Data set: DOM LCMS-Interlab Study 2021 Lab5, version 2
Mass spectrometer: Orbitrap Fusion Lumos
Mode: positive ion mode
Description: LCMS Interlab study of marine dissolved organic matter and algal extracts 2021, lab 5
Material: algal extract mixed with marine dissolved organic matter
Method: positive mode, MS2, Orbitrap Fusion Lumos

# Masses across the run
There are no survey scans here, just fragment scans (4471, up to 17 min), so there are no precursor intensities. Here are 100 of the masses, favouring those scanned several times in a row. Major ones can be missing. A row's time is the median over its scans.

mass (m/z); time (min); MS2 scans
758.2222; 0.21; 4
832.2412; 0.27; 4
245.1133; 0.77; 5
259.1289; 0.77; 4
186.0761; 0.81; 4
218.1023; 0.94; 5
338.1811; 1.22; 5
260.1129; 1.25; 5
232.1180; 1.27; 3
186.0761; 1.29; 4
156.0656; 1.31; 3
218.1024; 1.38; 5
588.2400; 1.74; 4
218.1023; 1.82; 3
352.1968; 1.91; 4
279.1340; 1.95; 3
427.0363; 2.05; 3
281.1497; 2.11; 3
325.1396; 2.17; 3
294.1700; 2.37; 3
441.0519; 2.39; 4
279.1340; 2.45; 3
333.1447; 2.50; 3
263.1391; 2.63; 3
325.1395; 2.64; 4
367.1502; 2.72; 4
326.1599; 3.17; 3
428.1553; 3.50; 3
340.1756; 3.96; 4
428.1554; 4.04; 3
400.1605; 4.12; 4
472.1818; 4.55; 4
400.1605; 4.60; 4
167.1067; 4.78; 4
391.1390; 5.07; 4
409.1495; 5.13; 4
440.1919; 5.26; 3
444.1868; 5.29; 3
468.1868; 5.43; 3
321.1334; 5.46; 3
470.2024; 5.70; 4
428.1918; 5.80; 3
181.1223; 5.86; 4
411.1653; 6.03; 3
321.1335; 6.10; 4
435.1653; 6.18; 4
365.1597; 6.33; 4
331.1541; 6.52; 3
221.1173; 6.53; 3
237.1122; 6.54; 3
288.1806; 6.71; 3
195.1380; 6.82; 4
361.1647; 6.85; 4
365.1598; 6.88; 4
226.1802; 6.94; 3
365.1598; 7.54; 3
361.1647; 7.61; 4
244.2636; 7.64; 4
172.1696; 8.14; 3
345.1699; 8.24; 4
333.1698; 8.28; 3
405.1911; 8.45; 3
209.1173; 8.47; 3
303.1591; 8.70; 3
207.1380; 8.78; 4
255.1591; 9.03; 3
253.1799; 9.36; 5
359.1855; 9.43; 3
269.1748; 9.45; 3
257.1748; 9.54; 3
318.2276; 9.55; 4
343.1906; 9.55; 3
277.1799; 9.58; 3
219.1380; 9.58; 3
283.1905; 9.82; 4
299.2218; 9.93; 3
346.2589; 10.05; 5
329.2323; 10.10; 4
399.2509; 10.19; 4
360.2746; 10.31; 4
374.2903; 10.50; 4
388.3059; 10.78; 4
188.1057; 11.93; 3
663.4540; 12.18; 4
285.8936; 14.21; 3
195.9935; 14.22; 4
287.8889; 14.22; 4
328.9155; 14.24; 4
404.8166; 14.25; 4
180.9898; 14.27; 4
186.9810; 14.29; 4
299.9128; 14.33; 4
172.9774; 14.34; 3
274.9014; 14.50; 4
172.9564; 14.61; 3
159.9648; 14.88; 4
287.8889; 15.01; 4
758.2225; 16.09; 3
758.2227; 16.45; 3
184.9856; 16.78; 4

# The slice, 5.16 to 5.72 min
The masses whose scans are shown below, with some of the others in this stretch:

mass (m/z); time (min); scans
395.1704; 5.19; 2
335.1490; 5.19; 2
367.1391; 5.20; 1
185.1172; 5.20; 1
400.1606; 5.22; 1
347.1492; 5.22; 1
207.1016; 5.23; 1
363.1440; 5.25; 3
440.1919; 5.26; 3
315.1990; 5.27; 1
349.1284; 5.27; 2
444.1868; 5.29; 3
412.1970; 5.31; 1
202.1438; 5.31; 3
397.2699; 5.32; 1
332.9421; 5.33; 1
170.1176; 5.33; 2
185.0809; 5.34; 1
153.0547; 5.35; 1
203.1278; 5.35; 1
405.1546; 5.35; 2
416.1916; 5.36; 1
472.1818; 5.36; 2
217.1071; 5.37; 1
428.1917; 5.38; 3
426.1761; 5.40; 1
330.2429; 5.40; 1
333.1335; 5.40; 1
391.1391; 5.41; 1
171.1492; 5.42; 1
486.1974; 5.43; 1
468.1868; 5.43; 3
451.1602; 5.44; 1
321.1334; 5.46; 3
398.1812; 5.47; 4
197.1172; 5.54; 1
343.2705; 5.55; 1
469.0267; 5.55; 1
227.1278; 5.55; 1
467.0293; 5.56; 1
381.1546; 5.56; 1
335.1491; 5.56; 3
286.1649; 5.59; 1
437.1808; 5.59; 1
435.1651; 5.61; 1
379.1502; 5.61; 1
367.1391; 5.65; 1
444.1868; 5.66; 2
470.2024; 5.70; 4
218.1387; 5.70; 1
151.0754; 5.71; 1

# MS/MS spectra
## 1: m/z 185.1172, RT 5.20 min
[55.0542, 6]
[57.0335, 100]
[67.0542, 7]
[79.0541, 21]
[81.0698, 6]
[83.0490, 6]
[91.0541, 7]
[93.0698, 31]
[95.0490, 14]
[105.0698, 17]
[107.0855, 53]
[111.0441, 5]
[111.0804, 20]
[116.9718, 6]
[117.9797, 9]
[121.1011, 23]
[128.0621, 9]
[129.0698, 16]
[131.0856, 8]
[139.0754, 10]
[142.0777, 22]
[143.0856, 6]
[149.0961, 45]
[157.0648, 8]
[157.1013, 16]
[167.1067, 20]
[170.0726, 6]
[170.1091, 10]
The ion is C10H17O3+.
Peaks: m/z 167.1067 C10H15O2+ loss of H2O; m/z 149.0961 C10H13O+ loss of 2 H2O; m/z 139.0754 C8H11O2+ loss of C2H6O; m/z 131.0856 C10H11+ loss of 3 H2O; m/z 121.1011 C9H13+ loss of CH2O2 + H2O; m/z 111.0804 C7H11O+ loss of C3H6O2; m/z 111.0441 C6H7O2+ loss of C4H10O; m/z 107.0855 C8H11+ loss of C2H6O3; m/z 105.0698 C8H9+; m/z 95.0490 C6H7O+ loss of C4H10O2; m/z 93.0698 C7H9+ loss of C3H8O3; m/z 91.0541 C7H7+; m/z 83.0490 C5H7O+; m/z 81.0698 C6H9+; m/z 79.0541 C6H7+; m/z 67.0542 C5H7+; m/z 57.0335 C3H5O+; m/z 55.0542 C4H7+

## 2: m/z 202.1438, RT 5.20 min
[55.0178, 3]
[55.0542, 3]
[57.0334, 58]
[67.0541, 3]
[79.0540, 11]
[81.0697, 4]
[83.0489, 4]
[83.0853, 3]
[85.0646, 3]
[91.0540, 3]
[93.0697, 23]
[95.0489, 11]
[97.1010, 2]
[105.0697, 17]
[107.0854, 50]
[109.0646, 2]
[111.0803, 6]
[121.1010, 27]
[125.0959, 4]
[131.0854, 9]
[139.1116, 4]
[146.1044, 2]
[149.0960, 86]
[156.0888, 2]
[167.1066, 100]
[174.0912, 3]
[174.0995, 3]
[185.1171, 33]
Likely formula C10H16O3 ([M+NH4]+, ion C10H20NO3+). Likely class: Lactones.
Chance of each structure for C10H16O3 [M+NH4]+: 17% CC(=O)CCCCC1CCC(=O)O1 (in silico); 3% CC(=O)CCC1CC(=O)OC1(C)C; 3% 6,6-dimethyl-5-(2-oxopropyl)oxan-2-one, CC(=O)CC1CCC(=O)OC1(C)C; 77% not listed
Peaks: m/z 185.1171 C10H17O3+ loss of NH3; m/z 167.1066 C10H15O2+ loss of H2O + NH3; m/z 149.0960 C10H13O+ loss of 2 H2O + NH3; m/z 139.1116 C9H15O+ loss of CH5NO2; m/z 131.0854 C10H11+; m/z 125.0959 C8H13O+ loss of C2H7NO2; m/z 121.1010 C9H13+; m/z 111.0803 C7H11O+ loss of C3H9NO2; m/z 107.0854 C8H11+; m/z 105.0697 C8H9+; m/z 95.0489 C6H7O+; m/z 93.0697 C7H9+; m/z 81.0697 C6H9+; m/z 79.0540 C6H7+; m/z 57.0334 C3H5O+

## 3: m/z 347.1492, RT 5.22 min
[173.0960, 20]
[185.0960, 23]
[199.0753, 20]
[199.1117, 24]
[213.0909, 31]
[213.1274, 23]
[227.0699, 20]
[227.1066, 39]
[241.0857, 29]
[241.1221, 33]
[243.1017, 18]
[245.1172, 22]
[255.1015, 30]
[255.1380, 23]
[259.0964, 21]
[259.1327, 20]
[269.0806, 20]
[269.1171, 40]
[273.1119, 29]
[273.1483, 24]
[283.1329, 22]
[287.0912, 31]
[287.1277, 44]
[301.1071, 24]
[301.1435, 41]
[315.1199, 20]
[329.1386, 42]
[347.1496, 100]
The ion is C19H23O6+.
Peaks: m/z 347.1496 C19H23O6+ (precursor); m/z 329.1386 C19H21O5+ loss of H2O; m/z 301.1435 C18H21O4+ loss of CH2O2; m/z 301.1071 C17H17O5+ loss of C2H6O; m/z 287.1277 C17H19O4+ loss of C2H4O2; m/z 287.0912 C16H15O5+ loss of C3H8O; m/z 283.1329 C18H19O3+ loss of CH2O2 + H2O; m/z 273.1483 C17H21O3+ loss of C2H2O3; m/z 273.1119 C16H17O4+ loss of C3H6O2; m/z 269.1171 C17H17O3+ loss of C2H6O3; m/z 269.0806 C16H13O4+; m/z 259.1327 C16H19O3+ loss of C3H4O3; m/z 259.0964 C15H15O4+ loss of C4H8O2; m/z 255.1380 C17H19O2+ loss of C2H4O4; m/z 255.1015 C16H15O3+ loss of C3H8O3; m/z 245.1172 C15H17O3+; m/z 243.1017 C15H15O3+; m/z 241.1221 C16H17O2+; m/z 241.0857 C15H13O3+; m/z 227.1066 C15H15O2+; m/z 227.0699 C14H11O3+; m/z 213.1274 C15H17O+; m/z 213.0909 C14H13O2+; m/z 199.1117 C14H15O+; m/z 199.0753 C13H11O2+; m/z 185.0960 C13H13O+; m/z 173.0960 C12H13O+

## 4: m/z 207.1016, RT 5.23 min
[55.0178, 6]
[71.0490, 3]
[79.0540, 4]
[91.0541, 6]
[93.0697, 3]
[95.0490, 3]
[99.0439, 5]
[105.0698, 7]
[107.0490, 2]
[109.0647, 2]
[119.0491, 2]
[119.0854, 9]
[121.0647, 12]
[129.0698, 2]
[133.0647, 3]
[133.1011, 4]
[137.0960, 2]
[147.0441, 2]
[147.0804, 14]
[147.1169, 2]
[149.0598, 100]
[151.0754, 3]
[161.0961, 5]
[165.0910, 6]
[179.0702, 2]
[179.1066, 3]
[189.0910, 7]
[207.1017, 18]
The ion is C12H15O3+.
Peaks: m/z 207.1017 C12H15O3+ (precursor); m/z 189.0910 C12H13O2+ loss of H2O; m/z 165.0910 C10H13O2+ loss of C2H2O; m/z 161.0961 C11H13O+ loss of CH2O2; m/z 149.0598 C9H9O2+ loss of C3H6O; m/z 147.0804 C10H11O+ loss of C2H4O2; m/z 133.1011 C10H13+ loss of C2H2O3; m/z 121.0647 C8H9O+ loss of C4H6O2; m/z 119.0854 C9H11+ loss of C3H4O3; m/z 105.0698 C8H9+; m/z 99.0439 C5H7O2+; m/z 91.0541 C7H7+; m/z 55.0178 C3H3O+

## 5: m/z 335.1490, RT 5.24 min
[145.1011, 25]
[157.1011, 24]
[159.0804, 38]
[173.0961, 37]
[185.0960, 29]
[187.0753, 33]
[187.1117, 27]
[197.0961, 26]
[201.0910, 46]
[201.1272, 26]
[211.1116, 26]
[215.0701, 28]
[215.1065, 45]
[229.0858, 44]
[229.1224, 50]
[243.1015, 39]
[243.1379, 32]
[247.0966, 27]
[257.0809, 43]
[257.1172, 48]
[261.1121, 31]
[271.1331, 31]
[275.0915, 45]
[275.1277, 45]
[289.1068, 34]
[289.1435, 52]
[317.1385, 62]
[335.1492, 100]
The ion is C18H23O6+.
Peaks: m/z 335.1492 C18H23O6+ (precursor); m/z 317.1385 C18H21O5+ loss of H2O; m/z 289.1435 C17H21O4+ loss of CH2O2; m/z 289.1068 C16H17O5+ loss of C2H6O; m/z 275.1277 C16H19O4+ loss of C2H4O2; m/z 275.0915 C15H15O5+ loss of C3H8O; m/z 271.1331 C17H19O3+ loss of CH2O2 + H2O; m/z 261.1121 C15H17O4+ loss of C3H6O2; m/z 257.1172 C16H17O3+ loss of C2H6O3; m/z 257.0809 C15H13O4+; m/z 247.0966 C14H15O4+ loss of C4H8O2; m/z 243.1379 C16H19O2+ loss of C2H4O4; m/z 243.1015 C15H15O3+ loss of C3H8O3; m/z 229.1224 C15H17O2+; m/z 229.0858 C14H13O3+; m/z 215.1065 C14H15O2+; m/z 215.0701 C13H11O3+; m/z 211.1116 C15H15O+; m/z 201.1272 C14H17O+; m/z 201.0910 C13H13O2+; m/z 197.0961 C14H13O+; m/z 187.1117 C13H15O+; m/z 187.0753 C12H11O2+; m/z 185.0960 C13H13O+; m/z 173.0961 C12H13O+; m/z 159.0804 C11H11O+; m/z 157.1011 C12H13+; m/z 145.1011 C11H13+

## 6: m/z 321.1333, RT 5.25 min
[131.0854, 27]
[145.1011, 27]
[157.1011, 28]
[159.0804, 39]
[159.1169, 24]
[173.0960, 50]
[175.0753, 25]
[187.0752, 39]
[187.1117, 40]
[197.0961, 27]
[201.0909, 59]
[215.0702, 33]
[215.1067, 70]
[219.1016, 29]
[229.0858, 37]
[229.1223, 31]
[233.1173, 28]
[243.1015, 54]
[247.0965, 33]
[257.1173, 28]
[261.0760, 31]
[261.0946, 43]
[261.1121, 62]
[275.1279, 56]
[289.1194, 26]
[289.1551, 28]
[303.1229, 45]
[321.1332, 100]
The ion is C17H21O6+.
Peaks: m/z 321.1332 C17H21O6+ (precursor); m/z 303.1229 C17H19O5+ loss of H2O; m/z 275.1279 C16H19O4+ loss of CH2O2; m/z 261.1121 C15H17O4+ loss of C2H4O2; m/z 261.0760 C14H13O5+ loss of C3H8O; m/z 257.1173 C16H17O3+ loss of CH2O2 + H2O; m/z 247.0965 C14H15O4+ loss of C3H6O2; m/z 243.1015 C15H15O3+ loss of C2H6O3; m/z 233.1173 C14H17O3+ loss of C3H4O3; m/z 229.1223 C15H17O2+ loss of C2H4O4; m/z 229.0858 C14H13O3+ loss of C3H8O3; m/z 219.1016 C13H15O3+; m/z 215.1067 C14H15O2+; m/z 215.0702 C13H11O3+; m/z 201.0909 C13H13O2+; m/z 197.0961 C14H13O+; m/z 187.1117 C13H15O+; m/z 187.0752 C12H11O2+; m/z 175.0753 C11H11O2+; m/z 173.0960 C12H13O+; m/z 159.1169 C12H15+; m/z 159.0804 C11H11O+; m/z 157.1011 C12H13+; m/z 145.1011 C11H13+; m/z 131.0854 C10H11+

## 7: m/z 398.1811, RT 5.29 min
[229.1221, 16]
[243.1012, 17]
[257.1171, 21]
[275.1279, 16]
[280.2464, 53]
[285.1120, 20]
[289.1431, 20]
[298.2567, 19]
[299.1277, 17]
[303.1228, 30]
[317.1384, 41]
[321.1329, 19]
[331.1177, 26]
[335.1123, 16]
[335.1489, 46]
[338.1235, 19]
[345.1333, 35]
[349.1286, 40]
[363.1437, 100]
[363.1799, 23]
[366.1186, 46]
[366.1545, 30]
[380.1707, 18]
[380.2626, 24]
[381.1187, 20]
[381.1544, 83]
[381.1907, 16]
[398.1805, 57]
The ion is C19H28NO8+.
Peaks: m/z 398.1805 C19H28NO8+ (precursor); m/z 381.1544 C19H25O8+ loss of NH3; m/z 380.1707 C19H26NO7+ loss of H2O; m/z 366.1545 C18H24NO7+ loss of CH4O; m/z 363.1437 C19H23O7+ loss of H2O + NH3; m/z 349.1286 C18H21O7+; m/z 345.1333 C19H21O6+ loss of 2 H2O + NH3; m/z 338.1235 C16H20NO7+ loss of C3H8O; m/z 335.1489 C18H23O6+ loss of CH5NO2; m/z 335.1123 C17H19O7+; m/z 331.1177 C18H19O6+; m/z 321.1329 C17H21O6+ loss of C2H7NO2; m/z 317.1384 C18H21O5+; m/z 303.1228 C17H19O5+; m/z 299.1277 C18H19O4+; m/z 289.1431 C17H21O4+; m/z 285.1120 C17H17O4+; m/z 275.1279 C16H19O4+; m/z 257.1171 C16H17O3+; m/z 229.1221 C15H17O2+

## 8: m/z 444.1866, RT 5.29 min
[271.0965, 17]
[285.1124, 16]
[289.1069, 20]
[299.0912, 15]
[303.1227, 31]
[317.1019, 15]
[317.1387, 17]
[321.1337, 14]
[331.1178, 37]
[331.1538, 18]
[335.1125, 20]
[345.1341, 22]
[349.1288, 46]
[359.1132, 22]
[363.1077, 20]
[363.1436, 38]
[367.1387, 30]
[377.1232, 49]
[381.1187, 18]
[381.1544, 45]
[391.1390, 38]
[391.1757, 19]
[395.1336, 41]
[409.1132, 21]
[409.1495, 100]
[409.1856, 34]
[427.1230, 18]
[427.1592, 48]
Likely formula C20H26O10 ([M+NH4]+, ion C20H30NO10+).
Peaks: m/z 427.1592 C20H27O10+ loss of NH3; m/z 409.1495 C20H25O9+ loss of H2O + NH3; m/z 395.1336 C19H23O9+; m/z 391.1390 C20H23O8+ loss of 2 H2O + NH3; m/z 381.1544 C19H25O8+ loss of CH5NO2; m/z 377.1232 C19H21O8+; m/z 367.1387 C18H23O8+ loss of C2H7NO2; m/z 363.1436 C19H23O7+; m/z 363.1077 C18H19O8+; m/z 335.1125 C17H19O7+; m/z 331.1538 C19H23O5+; m/z 331.1178 C18H19O6+; m/z 321.1337 C17H21O6+; m/z 317.1387 C18H21O5+; m/z 317.1019 C17H17O6+; m/z 303.1227 C17H19O5+; m/z 299.0912 C17H15O5+; m/z 285.1124 C17H17O4+

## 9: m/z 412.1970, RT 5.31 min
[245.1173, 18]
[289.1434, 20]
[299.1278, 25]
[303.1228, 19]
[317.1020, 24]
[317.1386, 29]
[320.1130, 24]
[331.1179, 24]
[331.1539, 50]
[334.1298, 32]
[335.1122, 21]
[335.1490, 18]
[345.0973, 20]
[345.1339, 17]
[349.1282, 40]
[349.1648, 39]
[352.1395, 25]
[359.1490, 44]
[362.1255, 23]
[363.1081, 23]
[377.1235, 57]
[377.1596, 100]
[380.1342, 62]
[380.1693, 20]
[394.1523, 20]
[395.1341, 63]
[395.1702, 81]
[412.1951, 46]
The ion is C20H30NO8+.
Peaks: m/z 412.1951 C20H30NO8+ (precursor); m/z 395.1702 C20H27O8+ loss of NH3; m/z 380.1693 C19H26NO7+ loss of CH4O; m/z 377.1596 C20H25O7+ loss of H2O + NH3; m/z 359.1490 C20H23O6+ loss of 2 H2O + NH3; m/z 352.1395 C17H22NO7+ loss of C3H8O; m/z 349.1648 C19H25O6+ loss of CH5NO2; m/z 349.1282 C18H21O7+; m/z 335.1490 C18H23O6+ loss of C2H7NO2; m/z 335.1122 C17H19O7+; m/z 331.1539 C19H23O5+; m/z 331.1179 C18H19O6+; m/z 317.1386 C18H21O5+; m/z 317.1020 C17H17O6+; m/z 303.1228 C17H19O5+; m/z 299.1278 C18H19O4+; m/z 289.1434 C17H21O4+; m/z 245.1173 C15H17O3+

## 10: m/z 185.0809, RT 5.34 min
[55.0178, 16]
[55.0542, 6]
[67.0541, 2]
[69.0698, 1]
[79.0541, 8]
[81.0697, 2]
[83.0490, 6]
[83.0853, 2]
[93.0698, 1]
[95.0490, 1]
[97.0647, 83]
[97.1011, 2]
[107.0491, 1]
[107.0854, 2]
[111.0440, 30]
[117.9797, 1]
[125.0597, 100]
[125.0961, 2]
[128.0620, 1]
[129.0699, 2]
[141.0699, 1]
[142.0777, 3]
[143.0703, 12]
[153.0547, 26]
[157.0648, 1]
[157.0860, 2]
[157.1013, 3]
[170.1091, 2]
The ion is C9H13O4+.
Peaks: m/z 153.0547 C8H9O3+ loss of CH4O; m/z 143.0703 C7H11O3+ loss of C2H2O; m/z 125.0597 C7H9O2+ loss of C2H4O2; m/z 111.0440 C6H7O2+ loss of C3H6O2; m/z 97.0647 C6H9O+ loss of C3H4O3; m/z 83.0490 C5H7O+; m/z 79.0541 C6H7+; m/z 55.0542 C4H7+; m/z 55.0178 C3H3O+

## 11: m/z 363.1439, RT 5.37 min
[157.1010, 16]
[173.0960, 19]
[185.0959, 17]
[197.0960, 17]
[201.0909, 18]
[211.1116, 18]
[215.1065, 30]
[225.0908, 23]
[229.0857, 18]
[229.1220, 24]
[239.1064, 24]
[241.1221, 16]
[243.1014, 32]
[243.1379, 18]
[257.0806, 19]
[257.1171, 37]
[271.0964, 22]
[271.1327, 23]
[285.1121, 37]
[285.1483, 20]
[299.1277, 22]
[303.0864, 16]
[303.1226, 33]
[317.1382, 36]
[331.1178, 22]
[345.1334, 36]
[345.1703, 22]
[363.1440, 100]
The ion is C19H23O7+.
Peaks: m/z 363.1440 C19H23O7+ (precursor); m/z 345.1334 C19H21O6+ loss of H2O; m/z 331.1178 C18H19O6+ loss of CH4O; m/z 317.1382 C18H21O5+ loss of CH2O2; m/z 303.1226 C17H19O5+ loss of C2H4O2; m/z 303.0864 C16H15O6+ loss of C3H8O; m/z 299.1277 C18H19O4+ loss of CH2O2 + H2O; m/z 285.1483 C18H21O3+ loss of CH2O4; m/z 285.1121 C17H17O4+ loss of C2H6O3; m/z 271.1327 C17H19O3+ loss of C2H4O4; m/z 271.0964 C16H15O4+ loss of C3H8O3; m/z 257.1171 C16H17O3+; m/z 257.0806 C15H13O4+; m/z 243.1379 C16H19O2+; m/z 243.1014 C15H15O3+; m/z 241.1221 C16H17O2+; m/z 239.1064 C16H15O2+; m/z 229.1220 C15H17O2+; m/z 229.0857 C14H13O3+; m/z 225.0908 C15H13O2+; m/z 215.1065 C14H15O2+; m/z 211.1116 C15H15O+; m/z 201.0909 C13H13O2+; m/z 197.0960 C14H13O+; m/z 185.0959 C13H13O+; m/z 173.0960 C12H13O+; m/z 157.1010 C12H13+

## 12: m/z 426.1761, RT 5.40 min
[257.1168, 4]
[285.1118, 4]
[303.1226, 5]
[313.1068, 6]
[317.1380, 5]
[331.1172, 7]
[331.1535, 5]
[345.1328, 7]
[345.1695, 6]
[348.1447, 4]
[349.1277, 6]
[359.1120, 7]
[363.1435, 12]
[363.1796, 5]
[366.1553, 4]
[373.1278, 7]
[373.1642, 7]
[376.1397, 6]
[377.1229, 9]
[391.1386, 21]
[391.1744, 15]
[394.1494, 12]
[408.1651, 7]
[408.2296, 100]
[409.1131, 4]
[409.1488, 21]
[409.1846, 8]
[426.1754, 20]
The ion is C20H28NO9+. This ion alone may not settle the call. Some main peaks are unassigned, so the spectrum may be mixed.

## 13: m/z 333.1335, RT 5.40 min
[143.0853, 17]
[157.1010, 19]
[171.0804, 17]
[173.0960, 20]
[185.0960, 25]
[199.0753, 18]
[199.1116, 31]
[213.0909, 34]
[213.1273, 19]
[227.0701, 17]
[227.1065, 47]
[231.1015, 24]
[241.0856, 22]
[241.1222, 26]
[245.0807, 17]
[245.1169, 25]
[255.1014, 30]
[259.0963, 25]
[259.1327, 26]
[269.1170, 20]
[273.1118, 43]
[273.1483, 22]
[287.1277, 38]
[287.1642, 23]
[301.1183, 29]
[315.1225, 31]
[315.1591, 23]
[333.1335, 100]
The ion is C18H21O6+.
Peaks: m/z 333.1335 C18H21O6+ (precursor); m/z 315.1225 C18H19O5+ loss of H2O; m/z 287.1277 C17H19O4+ loss of CH2O2; m/z 273.1118 C16H17O4+ loss of C2H4O2; m/z 269.1170 C17H17O3+ loss of CH2O2 + H2O; m/z 259.1327 C16H19O3+ loss of C2H2O3; m/z 259.0963 C15H15O4+ loss of C3H6O2; m/z 255.1014 C16H15O3+ loss of C2H6O3; m/z 245.1169 C15H17O3+ loss of C3H4O3; m/z 245.0807 C14H13O4+ loss of C4H8O2; m/z 241.1222 C16H17O2+ loss of C2H4O4; m/z 241.0856 C15H13O3+ loss of C3H8O3; m/z 231.1015 C14H15O3+; m/z 227.1065 C15H15O2+; m/z 227.0701 C14H11O3+; m/z 213.1273 C15H17O+; m/z 213.0909 C14H13O2+; m/z 199.1116 C14H15O+; m/z 199.0753 C13H11O2+; m/z 185.0960 C13H13O+; m/z 173.0960 C12H13O+; m/z 171.0804 C12H11O+; m/z 157.1010 C12H13+; m/z 143.0853 C11H11+

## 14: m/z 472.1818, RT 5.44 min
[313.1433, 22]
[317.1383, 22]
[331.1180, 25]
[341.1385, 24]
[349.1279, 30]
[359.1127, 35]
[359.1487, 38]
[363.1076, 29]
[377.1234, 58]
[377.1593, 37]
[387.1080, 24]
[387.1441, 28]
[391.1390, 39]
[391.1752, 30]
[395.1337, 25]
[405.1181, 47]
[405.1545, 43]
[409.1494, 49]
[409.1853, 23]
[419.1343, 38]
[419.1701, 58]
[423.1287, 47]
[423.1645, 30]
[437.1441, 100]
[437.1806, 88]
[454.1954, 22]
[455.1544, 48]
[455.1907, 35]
Likely formula C21H26O11 ([M+NH4]+, ion C21H30NO11+).
Peaks: m/z 455.1544 C21H27O11+ loss of NH3; m/z 437.1441 C21H25O10+ loss of H2O + NH3; m/z 423.1287 C20H23O10+; m/z 409.1494 C20H25O9+ loss of CH5NO2; m/z 405.1181 C20H21O9+; m/z 395.1337 C19H23O9+ loss of C2H7NO2; m/z 391.1390 C20H23O8+; m/z 387.1080 C20H19O8+; m/z 377.1593 C20H25O7+ loss of CH5NO4; m/z 377.1234 C19H21O8+; m/z 363.1076 C18H19O8+; m/z 359.1487 C20H23O6+; m/z 359.1127 C19H19O7+; m/z 349.1279 C18H21O7+; m/z 341.1385 C20H21O5+; m/z 331.1180 C18H19O6+; m/z 317.1383 C18H21O5+; m/z 313.1433 C19H21O4+

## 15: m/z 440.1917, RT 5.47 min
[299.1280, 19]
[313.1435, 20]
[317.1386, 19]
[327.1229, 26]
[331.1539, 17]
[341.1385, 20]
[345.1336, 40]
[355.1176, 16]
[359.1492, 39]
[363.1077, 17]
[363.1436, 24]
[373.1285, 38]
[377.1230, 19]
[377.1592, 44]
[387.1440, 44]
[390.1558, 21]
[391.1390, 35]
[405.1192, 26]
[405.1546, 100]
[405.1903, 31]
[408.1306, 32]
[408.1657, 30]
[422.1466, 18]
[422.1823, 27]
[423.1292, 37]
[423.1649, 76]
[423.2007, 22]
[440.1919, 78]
The ion is C21H30NO9+. This ion alone may not settle the call.
Peaks: m/z 440.1919 C21H30NO9+ (precursor); m/z 423.1649 C21H27O9+ loss of NH3; m/z 408.1657 C20H26NO8+ loss of CH4O; m/z 405.1546 C21H25O8+ loss of H2O + NH3; m/z 391.1390 C20H23O8+; m/z 387.1440 C21H23O7+ loss of 2 H2O + NH3; m/z 377.1592 C20H25O7+ loss of CH5NO2; m/z 377.1230 C19H21O8+; m/z 373.1285 C20H21O7+; m/z 363.1436 C19H23O7+ loss of C2H7NO2; m/z 363.1077 C18H19O8+; m/z 359.1492 C20H23O6+; m/z 355.1176 C20H19O6+; m/z 345.1336 C19H21O6+; m/z 341.1385 C20H21O5+; m/z 331.1539 C19H23O5+; m/z 327.1229 C19H19O5+; m/z 317.1386 C18H21O5+; m/z 313.1435 C19H21O4+; m/z 299.1280 C18H19O4+

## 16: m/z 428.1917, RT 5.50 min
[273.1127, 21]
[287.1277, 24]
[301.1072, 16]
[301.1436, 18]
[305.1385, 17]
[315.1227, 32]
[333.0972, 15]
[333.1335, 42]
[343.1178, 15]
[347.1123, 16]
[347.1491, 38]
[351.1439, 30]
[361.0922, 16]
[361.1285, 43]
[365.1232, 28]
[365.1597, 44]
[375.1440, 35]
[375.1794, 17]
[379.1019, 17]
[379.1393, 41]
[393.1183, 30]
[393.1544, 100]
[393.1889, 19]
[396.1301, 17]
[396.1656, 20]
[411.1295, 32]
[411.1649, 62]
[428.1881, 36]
The ion is C20H30NO9+.
Peaks: m/z 428.1881 C20H30NO9+ (precursor); m/z 411.1649 C20H27O9+ loss of NH3; m/z 396.1656 C19H26NO8+ loss of CH4O; m/z 393.1544 C20H25O8+ loss of H2O + NH3; m/z 375.1440 C20H23O7+ loss of 2 H2O + NH3; m/z 365.1597 C19H25O7+ loss of CH5NO2; m/z 365.1232 C18H21O8+; m/z 361.1285 C19H21O7+; m/z 351.1439 C18H23O7+ loss of C2H7NO2; m/z 347.1491 C19H23O6+; m/z 347.1123 C18H19O7+; m/z 343.1178 C19H19O6+; m/z 333.1335 C18H21O6+; m/z 333.0972 C17H17O7+; m/z 315.1227 C18H19O5+; m/z 305.1385 C17H21O5+; m/z 301.1436 C18H21O4+; m/z 301.1072 C17H17O5+; m/z 287.1277 C17H19O4+

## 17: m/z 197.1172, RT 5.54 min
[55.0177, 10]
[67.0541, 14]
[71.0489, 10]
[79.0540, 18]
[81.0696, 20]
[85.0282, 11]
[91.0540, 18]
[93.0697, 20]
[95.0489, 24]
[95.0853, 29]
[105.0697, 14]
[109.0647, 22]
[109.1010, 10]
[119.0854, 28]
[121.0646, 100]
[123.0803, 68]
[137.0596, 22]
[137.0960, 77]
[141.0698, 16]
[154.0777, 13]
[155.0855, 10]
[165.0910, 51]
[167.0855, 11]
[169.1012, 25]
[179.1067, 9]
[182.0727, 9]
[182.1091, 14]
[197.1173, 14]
The ion is C11H17O3+.
Peaks: m/z 197.1173 C11H17O3+ (precursor); m/z 179.1067 C11H15O2+ loss of H2O; m/z 165.0910 C10H13O2+ loss of CH4O; m/z 137.0960 C9H13O+ loss of C2H4O2; m/z 137.0596 C8H9O2+ loss of C3H8O; m/z 123.0803 C8H11O+ loss of C3H6O2; m/z 121.0646 C8H9O+ loss of C3H8O2; m/z 119.0854 C9H11+ loss of C2H6O3; m/z 109.1010 C8H13+ loss of C3H4O3; m/z 109.0647 C7H9O+ loss of C4H8O2; m/z 105.0697 C8H9+ loss of C3H8O3; m/z 95.0853 C7H11+; m/z 95.0489 C6H7O+; m/z 93.0697 C7H9+; m/z 91.0540 C7H7+; m/z 85.0282 C4H5O2+; m/z 81.0696 C6H9+; m/z 79.0540 C6H7+; m/z 71.0489 C4H7O+; m/z 67.0541 C5H7+; m/z 55.0177 C3H3O+

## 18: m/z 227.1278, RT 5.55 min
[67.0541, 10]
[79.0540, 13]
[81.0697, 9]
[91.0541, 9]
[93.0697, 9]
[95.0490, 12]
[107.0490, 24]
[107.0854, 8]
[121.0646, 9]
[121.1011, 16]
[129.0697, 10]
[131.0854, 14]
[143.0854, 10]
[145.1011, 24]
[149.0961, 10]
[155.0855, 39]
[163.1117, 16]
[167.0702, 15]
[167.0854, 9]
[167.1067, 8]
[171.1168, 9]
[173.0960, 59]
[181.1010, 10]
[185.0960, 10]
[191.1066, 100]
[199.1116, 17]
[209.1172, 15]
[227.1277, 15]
Likely formula C12H18O4 ([M+H]+, ion C12H19O4+).
Peaks: m/z 227.1277 C12H19O4+ (precursor); m/z 209.1172 C12H17O3+ loss of H2O; m/z 191.1066 C12H15O2+ loss of 2 H2O; m/z 173.0960 C12H13O+ loss of 3 H2O; m/z 167.1067 C10H15O2+ loss of C2H4O2; m/z 167.0702 C9H11O3+ loss of C3H8O; m/z 163.1117 C11H15O+ loss of CH2O2 + H2O; m/z 155.0855 C12H11+; m/z 149.0961 C10H13O+ loss of C2H6O3; m/z 145.1011 C11H13+; m/z 143.0854 C11H11+; m/z 131.0854 C10H11+; m/z 129.0697 C10H9+; m/z 121.1011 C9H13+; m/z 121.0646 C8H9O+; m/z 107.0854 C8H11+; m/z 107.0490 C7H7O+; m/z 95.0490 C6H7O+; m/z 93.0697 C7H9+; m/z 91.0541 C7H7+; m/z 81.0697 C6H9+; m/z 79.0540 C6H7+; m/z 67.0541 C5H7+

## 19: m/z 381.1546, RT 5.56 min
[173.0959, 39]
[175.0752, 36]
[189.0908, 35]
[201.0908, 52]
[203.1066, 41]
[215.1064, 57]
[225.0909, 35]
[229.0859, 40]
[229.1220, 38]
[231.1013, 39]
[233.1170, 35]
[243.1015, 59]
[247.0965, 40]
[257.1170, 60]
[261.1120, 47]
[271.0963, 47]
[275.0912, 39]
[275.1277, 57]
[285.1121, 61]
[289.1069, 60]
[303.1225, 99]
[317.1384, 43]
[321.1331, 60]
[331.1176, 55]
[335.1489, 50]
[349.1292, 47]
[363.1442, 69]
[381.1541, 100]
The ion is C19H25O8+.
Peaks: m/z 381.1541 C19H25O8+ (precursor); m/z 363.1442 C19H23O7+ loss of H2O; m/z 335.1489 C18H23O6+ loss of CH2O2; m/z 331.1176 C18H19O6+; m/z 321.1331 C17H21O6+ loss of C2H4O2; m/z 317.1384 C18H21O5+ loss of CH2O2 + H2O; m/z 303.1225 C17H19O5+ loss of C2H6O3; m/z 289.1069 C16H17O5+ loss of C3H8O3; m/z 285.1121 C17H17O4+; m/z 275.1277 C16H19O4+; m/z 275.0912 C15H15O5+; m/z 271.0963 C16H15O4+; m/z 261.1120 C15H17O4+; m/z 257.1170 C16H17O3+; m/z 247.0965 C14H15O4+; m/z 243.1015 C15H15O3+; m/z 233.1170 C14H17O3+; m/z 231.1013 C14H15O3+; m/z 229.1220 C15H17O2+; m/z 229.0859 C14H13O3+; m/z 215.1064 C14H15O2+; m/z 203.1066 C13H15O2+; m/z 201.0908 C13H13O2+; m/z 189.0908 C12H13O2+; m/z 175.0752 C11H11O2+; m/z 173.0959 C12H13O+

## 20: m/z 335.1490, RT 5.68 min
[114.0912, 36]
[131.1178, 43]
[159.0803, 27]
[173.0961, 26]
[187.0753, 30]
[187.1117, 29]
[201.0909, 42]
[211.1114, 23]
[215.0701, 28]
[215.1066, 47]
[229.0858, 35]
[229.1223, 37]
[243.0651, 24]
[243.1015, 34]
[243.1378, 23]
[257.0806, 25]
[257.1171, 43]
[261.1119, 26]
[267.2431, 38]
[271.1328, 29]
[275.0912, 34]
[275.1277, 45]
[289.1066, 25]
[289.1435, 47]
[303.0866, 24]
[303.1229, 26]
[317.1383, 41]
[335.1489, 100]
The ion is C18H23O6+.
Peaks: m/z 335.1489 C18H23O6+ (precursor); m/z 317.1383 C18H21O5+ loss of H2O; m/z 303.1229 C17H19O5+ loss of CH4O; m/z 289.1435 C17H21O4+ loss of CH2O2; m/z 289.1066 C16H17O5+ loss of C2H6O; m/z 275.1277 C16H19O4+ loss of C2H4O2; m/z 275.0912 C15H15O5+ loss of C3H8O; m/z 271.1328 C17H19O3+ loss of CH2O2 + H2O; m/z 261.1119 C15H17O4+ loss of C3H6O2; m/z 257.1171 C16H17O3+ loss of C2H6O3; m/z 257.0806 C15H13O4+; m/z 243.1378 C16H19O2+ loss of C2H4O4; m/z 243.1015 C15H15O3+ loss of C3H8O3; m/z 229.1223 C15H17O2+; m/z 229.0858 C14H13O3+; m/z 215.1066 C14H15O2+; m/z 215.0701 C13H11O3+; m/z 211.1114 C15H15O+; m/z 201.0909 C13H13O2+; m/z 187.1117 C13H15O+; m/z 187.0753 C12H11O2+; m/z 173.0961 C12H13O+; m/z 159.0803 C11H11O+

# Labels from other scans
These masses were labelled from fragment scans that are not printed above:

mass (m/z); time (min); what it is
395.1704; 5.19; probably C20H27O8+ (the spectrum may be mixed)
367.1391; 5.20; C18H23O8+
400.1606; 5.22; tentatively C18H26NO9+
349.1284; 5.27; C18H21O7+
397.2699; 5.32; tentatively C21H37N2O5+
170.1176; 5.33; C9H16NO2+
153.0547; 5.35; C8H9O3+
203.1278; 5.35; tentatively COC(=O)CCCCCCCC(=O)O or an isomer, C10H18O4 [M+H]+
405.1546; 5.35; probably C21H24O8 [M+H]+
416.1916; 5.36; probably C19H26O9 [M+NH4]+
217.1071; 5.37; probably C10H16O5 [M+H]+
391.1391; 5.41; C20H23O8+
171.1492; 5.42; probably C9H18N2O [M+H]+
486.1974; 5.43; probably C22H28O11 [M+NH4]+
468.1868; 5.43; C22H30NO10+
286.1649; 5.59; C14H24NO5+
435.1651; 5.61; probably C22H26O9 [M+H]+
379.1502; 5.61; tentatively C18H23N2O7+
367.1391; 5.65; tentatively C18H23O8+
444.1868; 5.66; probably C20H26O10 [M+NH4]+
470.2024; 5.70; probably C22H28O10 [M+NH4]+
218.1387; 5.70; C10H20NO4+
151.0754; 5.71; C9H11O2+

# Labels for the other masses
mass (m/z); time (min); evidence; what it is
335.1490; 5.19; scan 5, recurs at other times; C18H23O6+ (perhaps background, or a peak's tail)
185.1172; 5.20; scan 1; C10H17O3+
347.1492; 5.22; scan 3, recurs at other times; C19H23O6+ (perhaps background, or a peak's tail)
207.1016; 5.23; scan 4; C12H15O3+
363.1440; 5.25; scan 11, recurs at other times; C19H23O7+ (perhaps background, or a peak's tail)
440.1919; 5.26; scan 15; probably C21H30NO9+
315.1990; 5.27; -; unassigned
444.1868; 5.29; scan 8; probably C20H26O10 [M+NH4]+
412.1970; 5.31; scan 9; C20H30NO8+
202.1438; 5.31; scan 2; probably C10H16O3 [M+NH4]+
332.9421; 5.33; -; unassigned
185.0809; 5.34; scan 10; C9H13O4+
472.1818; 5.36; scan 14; probably C21H26O11 [M+NH4]+
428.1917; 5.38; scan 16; C20H30NO9+
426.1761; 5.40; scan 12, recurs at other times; probably C20H28NO9+ (the spectrum may be mixed) (perhaps background, or a peak's tail)
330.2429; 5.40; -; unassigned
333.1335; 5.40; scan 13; C18H21O6+
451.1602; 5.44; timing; probably [M+H-H2O]+ of the molecule that gives 486.1974 (C22H28O11)
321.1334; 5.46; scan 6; C17H21O6+
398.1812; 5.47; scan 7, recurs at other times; C19H28NO8+ (perhaps background, or a peak's tail)
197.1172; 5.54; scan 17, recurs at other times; C11H17O3+ (perhaps background, or a peak's tail)
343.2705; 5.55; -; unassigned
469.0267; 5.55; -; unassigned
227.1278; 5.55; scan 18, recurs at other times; probably C12H18O4 [M+H]+ (perhaps background, or a peak's tail)
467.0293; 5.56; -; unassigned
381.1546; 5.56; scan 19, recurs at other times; C19H25O8+ (perhaps background, or a peak's tail)
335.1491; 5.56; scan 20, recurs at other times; C18H23O6+ (perhaps background, or a peak's tail)
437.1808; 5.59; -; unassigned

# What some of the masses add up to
- At 5.43 min, 2 masses probably come from one molecule, C22H28O11: 486.1974 [M+NH4]+ and 451.1602 [M+H-H2O]+.